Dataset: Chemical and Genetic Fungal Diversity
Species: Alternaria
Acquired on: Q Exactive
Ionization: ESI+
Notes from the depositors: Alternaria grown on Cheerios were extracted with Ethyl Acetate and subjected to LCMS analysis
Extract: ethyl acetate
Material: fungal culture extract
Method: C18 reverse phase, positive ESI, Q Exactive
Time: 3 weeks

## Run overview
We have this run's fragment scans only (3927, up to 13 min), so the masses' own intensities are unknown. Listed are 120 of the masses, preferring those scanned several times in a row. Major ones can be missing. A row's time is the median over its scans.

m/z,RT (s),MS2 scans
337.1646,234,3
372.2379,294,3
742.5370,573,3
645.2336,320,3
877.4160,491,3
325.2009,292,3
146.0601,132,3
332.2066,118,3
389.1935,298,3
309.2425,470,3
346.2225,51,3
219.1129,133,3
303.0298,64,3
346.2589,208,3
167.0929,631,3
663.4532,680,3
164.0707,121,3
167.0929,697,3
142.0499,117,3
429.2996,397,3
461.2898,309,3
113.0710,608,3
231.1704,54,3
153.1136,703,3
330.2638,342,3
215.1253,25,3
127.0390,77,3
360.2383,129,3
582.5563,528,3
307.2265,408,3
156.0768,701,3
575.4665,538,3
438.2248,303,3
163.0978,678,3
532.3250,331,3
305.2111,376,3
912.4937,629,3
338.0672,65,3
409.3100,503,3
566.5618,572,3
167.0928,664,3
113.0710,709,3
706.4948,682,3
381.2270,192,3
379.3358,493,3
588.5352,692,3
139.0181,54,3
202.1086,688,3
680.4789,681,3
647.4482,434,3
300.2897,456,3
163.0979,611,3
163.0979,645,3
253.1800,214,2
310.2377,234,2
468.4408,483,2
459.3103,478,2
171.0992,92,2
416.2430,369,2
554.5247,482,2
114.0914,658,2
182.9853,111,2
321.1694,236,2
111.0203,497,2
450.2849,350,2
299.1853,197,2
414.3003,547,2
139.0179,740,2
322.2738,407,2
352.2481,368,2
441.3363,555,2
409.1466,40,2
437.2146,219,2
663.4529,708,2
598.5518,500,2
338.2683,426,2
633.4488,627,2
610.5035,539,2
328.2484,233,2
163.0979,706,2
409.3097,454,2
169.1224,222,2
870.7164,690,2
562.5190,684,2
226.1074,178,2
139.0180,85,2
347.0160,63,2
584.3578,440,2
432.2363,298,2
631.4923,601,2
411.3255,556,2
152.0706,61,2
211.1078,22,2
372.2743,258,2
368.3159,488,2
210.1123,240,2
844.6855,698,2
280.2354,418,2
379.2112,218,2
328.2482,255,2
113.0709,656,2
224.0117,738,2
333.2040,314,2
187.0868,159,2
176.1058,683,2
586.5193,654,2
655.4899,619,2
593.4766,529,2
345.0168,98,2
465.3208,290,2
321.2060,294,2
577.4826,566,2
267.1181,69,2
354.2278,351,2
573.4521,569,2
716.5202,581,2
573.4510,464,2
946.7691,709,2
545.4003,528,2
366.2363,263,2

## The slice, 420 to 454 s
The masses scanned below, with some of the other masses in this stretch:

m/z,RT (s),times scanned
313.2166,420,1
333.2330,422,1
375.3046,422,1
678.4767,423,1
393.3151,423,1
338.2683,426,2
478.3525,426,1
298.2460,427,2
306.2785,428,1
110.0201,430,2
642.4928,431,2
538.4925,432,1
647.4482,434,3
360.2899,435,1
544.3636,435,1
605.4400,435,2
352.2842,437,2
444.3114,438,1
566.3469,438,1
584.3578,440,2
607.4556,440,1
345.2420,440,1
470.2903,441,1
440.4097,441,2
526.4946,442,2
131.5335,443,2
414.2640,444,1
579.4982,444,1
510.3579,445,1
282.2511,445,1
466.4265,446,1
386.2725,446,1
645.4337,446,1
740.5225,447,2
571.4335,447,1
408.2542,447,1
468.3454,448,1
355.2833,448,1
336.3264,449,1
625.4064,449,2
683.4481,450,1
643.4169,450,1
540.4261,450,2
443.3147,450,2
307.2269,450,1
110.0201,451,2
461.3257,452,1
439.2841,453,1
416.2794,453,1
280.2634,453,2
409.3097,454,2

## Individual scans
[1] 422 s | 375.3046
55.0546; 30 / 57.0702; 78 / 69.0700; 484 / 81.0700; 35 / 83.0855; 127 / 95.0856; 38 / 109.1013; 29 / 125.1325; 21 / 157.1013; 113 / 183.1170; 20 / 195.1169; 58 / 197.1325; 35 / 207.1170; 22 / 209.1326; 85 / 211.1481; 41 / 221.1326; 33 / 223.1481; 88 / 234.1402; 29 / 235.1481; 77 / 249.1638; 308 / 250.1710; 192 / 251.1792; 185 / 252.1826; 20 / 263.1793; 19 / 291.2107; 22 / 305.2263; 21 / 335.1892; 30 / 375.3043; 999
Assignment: Ion formula C28H39+; adduct and structure open. Confidence 1.00.

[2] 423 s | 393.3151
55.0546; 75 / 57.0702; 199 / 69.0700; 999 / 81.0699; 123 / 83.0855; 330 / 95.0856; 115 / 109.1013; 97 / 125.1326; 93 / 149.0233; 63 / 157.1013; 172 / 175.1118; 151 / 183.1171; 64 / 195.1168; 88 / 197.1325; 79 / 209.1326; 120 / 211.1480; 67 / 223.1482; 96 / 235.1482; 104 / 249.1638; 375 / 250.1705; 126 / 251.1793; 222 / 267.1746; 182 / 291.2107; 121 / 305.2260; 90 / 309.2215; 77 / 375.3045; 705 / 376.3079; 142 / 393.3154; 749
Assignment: Ion formula C28H41O+; adduct and structure open. Confidence 0.97.

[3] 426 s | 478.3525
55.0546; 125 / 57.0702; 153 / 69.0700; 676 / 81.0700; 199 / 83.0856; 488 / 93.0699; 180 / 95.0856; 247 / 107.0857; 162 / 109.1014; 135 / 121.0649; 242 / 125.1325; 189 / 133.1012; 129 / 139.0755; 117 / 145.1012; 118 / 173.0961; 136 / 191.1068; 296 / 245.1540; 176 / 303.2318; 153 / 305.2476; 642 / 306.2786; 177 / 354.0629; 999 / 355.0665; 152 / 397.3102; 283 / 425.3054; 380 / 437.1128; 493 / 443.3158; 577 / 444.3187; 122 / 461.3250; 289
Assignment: Mass differences fit NH3 to 461.3250, H2O + NH3 to 443.3158. Likely formula C28H44O5 ([M+NH4]+, ion C28H48NO5+). Confidence 0.97.

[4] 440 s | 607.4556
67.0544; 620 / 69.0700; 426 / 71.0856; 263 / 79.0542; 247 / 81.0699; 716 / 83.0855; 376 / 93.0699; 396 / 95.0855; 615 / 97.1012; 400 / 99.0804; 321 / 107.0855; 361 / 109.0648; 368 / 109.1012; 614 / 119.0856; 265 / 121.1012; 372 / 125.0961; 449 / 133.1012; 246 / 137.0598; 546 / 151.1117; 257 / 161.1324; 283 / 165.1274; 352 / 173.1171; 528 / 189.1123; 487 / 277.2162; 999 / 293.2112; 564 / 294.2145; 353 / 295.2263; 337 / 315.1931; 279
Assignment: Fragments with one fitting formula: 137.0598 C8H9O2+, 109.1012 C8H13+, 95.0855 C7H11+, 81.0699 C6H9+, 67.0544 C5H7+. Formula: undetermined. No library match.

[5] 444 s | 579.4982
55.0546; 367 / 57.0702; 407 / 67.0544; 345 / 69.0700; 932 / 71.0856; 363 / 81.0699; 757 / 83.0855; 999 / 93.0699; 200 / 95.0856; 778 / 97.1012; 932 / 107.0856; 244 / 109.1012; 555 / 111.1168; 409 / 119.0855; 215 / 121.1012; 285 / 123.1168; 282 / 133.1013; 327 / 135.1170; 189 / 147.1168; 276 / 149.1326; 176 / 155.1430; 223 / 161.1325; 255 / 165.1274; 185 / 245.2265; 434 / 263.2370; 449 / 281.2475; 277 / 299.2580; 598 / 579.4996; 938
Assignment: Ion formula C36H67O5+; adduct and structure open. This ion alone may not settle the call. Confidence 0.97.

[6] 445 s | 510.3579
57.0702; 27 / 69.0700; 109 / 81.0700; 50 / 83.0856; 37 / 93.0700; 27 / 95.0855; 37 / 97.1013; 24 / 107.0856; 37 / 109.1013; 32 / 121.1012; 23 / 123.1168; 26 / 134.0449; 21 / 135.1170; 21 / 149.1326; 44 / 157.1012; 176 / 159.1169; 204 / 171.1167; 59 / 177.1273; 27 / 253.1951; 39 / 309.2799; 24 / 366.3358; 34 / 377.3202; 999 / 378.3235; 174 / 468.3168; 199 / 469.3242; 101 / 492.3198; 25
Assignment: Best ion formula, uncertain: C32H48NO4+. Confidence 0.88.

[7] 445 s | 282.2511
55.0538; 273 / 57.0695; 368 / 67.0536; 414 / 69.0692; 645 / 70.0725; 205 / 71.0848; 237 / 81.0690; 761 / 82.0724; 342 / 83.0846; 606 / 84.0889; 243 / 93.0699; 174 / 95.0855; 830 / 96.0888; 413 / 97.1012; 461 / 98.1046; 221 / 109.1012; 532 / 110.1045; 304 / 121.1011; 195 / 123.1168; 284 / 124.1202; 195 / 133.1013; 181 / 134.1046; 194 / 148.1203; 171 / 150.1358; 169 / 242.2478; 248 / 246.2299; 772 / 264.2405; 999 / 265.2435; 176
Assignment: Mass differences fit H2O to 264.2405, 2 H2O to 246.2299. Ion formula C18H33O2+; adduct and structure open. The selected precursor is its M+1 isotope peak. Confidence 0.91.

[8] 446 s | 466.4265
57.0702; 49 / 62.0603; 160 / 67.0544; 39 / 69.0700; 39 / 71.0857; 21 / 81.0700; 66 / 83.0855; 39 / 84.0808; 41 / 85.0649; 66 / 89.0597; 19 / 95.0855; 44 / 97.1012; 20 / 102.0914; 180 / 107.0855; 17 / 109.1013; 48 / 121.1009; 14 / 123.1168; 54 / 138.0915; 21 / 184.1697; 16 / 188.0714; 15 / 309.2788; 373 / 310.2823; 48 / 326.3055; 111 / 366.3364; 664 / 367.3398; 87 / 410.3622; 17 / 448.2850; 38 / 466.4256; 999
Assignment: Likely formula C29H55NO3 ([M+H]+, ion C29H56NO3+). Confidence 0.92.
Candidates for C29H55NO3 [M+H]+, with the chance of each: CCCCCCCCC=CCCCCCCCC(=O)OCCN1C(C)(C)CC(O)CC1(C)C (in silico) (0.18); none of these (0.82)

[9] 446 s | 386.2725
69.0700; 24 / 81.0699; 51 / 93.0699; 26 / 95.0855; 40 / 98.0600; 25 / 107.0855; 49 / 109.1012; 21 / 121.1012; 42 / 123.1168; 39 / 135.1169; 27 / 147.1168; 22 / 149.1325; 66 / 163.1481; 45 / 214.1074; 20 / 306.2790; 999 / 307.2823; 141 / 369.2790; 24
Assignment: Best ion formula, uncertain: C21H40NO3S+. Confidence 0.61.

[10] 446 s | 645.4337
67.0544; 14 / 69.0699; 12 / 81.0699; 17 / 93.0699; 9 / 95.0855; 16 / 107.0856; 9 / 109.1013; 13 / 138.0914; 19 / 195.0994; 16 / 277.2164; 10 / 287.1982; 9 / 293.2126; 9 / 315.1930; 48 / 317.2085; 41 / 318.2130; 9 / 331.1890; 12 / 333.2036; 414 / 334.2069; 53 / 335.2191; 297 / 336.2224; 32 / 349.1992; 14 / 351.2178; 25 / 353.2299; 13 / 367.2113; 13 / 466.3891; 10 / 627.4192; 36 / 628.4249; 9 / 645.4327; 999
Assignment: Likely formula C36H62O8 ([M+Na]+, ion C36H62NaO8+). Confidence 0.95.

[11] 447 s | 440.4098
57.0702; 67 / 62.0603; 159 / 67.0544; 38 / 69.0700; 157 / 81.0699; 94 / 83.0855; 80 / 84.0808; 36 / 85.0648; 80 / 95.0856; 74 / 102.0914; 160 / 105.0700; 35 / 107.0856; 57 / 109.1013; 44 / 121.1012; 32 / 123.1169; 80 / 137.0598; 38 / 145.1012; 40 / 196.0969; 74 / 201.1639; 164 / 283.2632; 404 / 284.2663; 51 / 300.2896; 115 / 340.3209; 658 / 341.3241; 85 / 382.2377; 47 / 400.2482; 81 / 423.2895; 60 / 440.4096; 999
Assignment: Best ion formula, uncertain: C27H54NO3+. Confidence 0.56.
Candidates for C27H53NO3 [M+H]+, with the chance of each: CCCCCCCCCCCCCCCC(=O)OCCN1C(C)(C)CC(O)CC1(C)C (in silico) (0.14); none of these (0.86)

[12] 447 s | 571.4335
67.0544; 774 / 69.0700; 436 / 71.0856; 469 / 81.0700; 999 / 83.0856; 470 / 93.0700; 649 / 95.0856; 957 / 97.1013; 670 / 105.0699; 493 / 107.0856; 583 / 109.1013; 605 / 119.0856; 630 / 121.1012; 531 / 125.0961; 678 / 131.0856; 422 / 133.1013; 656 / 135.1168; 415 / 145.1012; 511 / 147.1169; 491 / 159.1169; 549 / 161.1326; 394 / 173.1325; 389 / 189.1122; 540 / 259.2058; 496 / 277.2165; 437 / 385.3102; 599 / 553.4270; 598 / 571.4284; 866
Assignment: Fragments with one fitting formula: 125.0961 C8H13O+, 97.1013 C7H13+, 95.0856 C7H11+, 81.0700 C6H9+, 67.0544 C5H7+. Formula candidates: C34H60NaO5+, score 0.11. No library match.

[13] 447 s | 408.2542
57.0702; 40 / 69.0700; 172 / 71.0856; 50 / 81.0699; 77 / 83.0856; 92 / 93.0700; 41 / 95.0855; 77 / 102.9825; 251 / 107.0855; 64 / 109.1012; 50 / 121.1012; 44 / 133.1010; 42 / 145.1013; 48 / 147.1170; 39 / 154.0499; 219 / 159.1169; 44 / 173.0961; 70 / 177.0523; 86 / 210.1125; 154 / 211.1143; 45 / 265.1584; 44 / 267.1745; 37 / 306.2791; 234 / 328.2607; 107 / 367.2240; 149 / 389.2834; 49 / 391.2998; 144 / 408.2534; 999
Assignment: Fragments with one fitting formula: 154.0499 C7H8NO3+, 95.0855 C7H11+, 83.0856 C6H11+, 81.0699 C6H9+, 69.0700 C5H9+. Formula: undetermined. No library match.

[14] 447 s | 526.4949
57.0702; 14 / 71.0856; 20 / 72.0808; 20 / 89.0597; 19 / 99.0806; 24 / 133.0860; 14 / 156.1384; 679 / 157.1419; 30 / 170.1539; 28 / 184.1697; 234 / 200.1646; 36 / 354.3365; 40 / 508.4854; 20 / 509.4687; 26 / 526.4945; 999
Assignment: Best ion formula, uncertain: C31H64N3O3+. This scan alone may not settle the call. Confidence 0.68.

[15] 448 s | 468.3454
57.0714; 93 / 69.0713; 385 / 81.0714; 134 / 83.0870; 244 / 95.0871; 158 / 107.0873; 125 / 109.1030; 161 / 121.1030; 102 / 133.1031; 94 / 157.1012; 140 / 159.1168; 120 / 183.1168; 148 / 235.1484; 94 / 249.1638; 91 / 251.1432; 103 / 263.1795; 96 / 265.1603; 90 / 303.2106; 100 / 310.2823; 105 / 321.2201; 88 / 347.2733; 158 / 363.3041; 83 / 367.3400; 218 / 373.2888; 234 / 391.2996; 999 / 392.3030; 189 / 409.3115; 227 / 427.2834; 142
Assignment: Fragments with one fitting formula: 159.1168 C12H15+, 157.1012 C12H13+. Formula: undetermined. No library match.

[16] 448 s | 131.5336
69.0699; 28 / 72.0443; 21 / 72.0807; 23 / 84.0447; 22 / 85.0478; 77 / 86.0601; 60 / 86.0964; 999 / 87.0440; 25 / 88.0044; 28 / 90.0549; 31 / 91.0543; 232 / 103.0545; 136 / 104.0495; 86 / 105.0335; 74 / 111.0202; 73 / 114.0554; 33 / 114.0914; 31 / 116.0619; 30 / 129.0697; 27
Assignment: Formula: undetermined. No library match.

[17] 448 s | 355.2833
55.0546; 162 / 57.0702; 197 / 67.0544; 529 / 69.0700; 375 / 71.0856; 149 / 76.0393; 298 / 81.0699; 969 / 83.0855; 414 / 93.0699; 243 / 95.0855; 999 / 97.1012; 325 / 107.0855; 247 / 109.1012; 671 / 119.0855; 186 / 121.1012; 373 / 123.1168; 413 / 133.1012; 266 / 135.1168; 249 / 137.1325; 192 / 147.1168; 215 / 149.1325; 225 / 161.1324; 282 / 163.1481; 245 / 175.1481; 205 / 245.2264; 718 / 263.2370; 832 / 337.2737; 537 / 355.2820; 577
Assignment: Mass differences fit H2O to 337.2737. Fragments with one fitting formula: 109.1012 C8H13+, 95.0855 C7H11+, 83.0855 C6H11+, 81.0699 C6H9+, 67.0544 C5H7+. Formula: undetermined. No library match.

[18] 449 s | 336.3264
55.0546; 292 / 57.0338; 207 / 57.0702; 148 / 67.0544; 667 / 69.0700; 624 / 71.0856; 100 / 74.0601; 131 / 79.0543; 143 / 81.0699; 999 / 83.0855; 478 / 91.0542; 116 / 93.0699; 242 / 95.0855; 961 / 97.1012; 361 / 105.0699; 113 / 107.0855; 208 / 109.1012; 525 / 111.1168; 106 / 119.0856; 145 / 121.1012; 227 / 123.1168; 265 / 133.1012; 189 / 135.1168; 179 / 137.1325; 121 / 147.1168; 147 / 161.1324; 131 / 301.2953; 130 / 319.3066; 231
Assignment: Tentatively the lipid FA 22:2 amide (C22H41NO, [M+H]+). Confidence 0.89.

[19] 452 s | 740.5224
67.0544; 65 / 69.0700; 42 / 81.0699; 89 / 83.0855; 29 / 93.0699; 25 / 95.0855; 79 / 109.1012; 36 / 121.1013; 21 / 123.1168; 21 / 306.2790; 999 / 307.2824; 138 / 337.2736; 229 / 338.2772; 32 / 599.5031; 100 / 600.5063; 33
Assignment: Tentatively LNAPE 18:2/N-18:2, CCCCCC=CCC=CCCCCCCCC(=O)NCCOP(=O)(O)OCC(O)COC(=O)CCCCCCCC=CCC=CCCCCC or a related isomer (C41H74NO8P, [M+H]+). Confidence 0.63.

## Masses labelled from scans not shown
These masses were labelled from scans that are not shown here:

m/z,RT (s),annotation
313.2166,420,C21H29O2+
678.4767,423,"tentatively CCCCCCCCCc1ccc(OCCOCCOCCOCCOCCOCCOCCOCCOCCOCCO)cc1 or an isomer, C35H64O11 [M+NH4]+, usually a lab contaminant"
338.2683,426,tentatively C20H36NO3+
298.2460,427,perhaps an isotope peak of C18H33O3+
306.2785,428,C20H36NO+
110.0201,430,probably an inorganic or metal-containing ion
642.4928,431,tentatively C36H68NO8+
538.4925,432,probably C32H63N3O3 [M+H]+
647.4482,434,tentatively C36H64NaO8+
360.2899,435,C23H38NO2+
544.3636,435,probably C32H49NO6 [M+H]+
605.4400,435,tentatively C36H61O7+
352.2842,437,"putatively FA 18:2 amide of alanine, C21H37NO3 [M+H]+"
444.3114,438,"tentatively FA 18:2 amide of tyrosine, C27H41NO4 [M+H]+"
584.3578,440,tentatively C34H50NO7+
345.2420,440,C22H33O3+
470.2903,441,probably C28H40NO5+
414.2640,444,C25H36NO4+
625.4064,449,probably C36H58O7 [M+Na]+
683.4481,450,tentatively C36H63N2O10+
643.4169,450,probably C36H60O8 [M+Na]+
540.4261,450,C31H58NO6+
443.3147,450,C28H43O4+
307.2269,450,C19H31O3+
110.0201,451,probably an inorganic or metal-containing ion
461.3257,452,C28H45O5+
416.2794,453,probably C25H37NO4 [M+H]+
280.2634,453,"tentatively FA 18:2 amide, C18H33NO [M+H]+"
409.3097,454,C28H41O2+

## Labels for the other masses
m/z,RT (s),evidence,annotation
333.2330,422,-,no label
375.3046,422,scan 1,C28H39+
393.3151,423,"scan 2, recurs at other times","C28H41O+ (perhaps background, or a peak's tail)"
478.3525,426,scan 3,probably C28H44O5 [M+NH4]+
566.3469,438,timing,probably [M+Na]+ of the molecule that gives 544.3636 (C32H49NO6)
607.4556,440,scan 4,no label
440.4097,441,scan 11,tentatively C27H54NO3+
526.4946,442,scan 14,tentatively C31H64N3O3+
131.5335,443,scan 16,no label
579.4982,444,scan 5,probably C36H67O5+
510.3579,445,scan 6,tentatively C32H48NO4+
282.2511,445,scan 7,perhaps an isotope peak of C18H33O2+
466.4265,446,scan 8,probably C29H55NO3 [M+H]+
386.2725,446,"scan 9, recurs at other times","tentatively C21H40NO3S+ (perhaps background, or a peak's tail)"
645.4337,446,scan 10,probably C36H62O8 [M+Na]+
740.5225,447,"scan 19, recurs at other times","tentatively LNAPE 18:2/N-18:2 or an isomer, C41H74NO8P [M+H]+ (perhaps background, or a peak's tail)"
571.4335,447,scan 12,no label
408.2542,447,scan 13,no label
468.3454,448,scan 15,no label
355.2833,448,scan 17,no label
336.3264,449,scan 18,"tentatively FA 22:2 amide, C22H41NO [M+H]+, usually a lab contaminant"
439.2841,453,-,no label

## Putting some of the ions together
- At 435 s, 2 masses probably come from one molecule, C32H49NO6: 544.3636 [M+H]+ and 566.3469 [M+Na]+.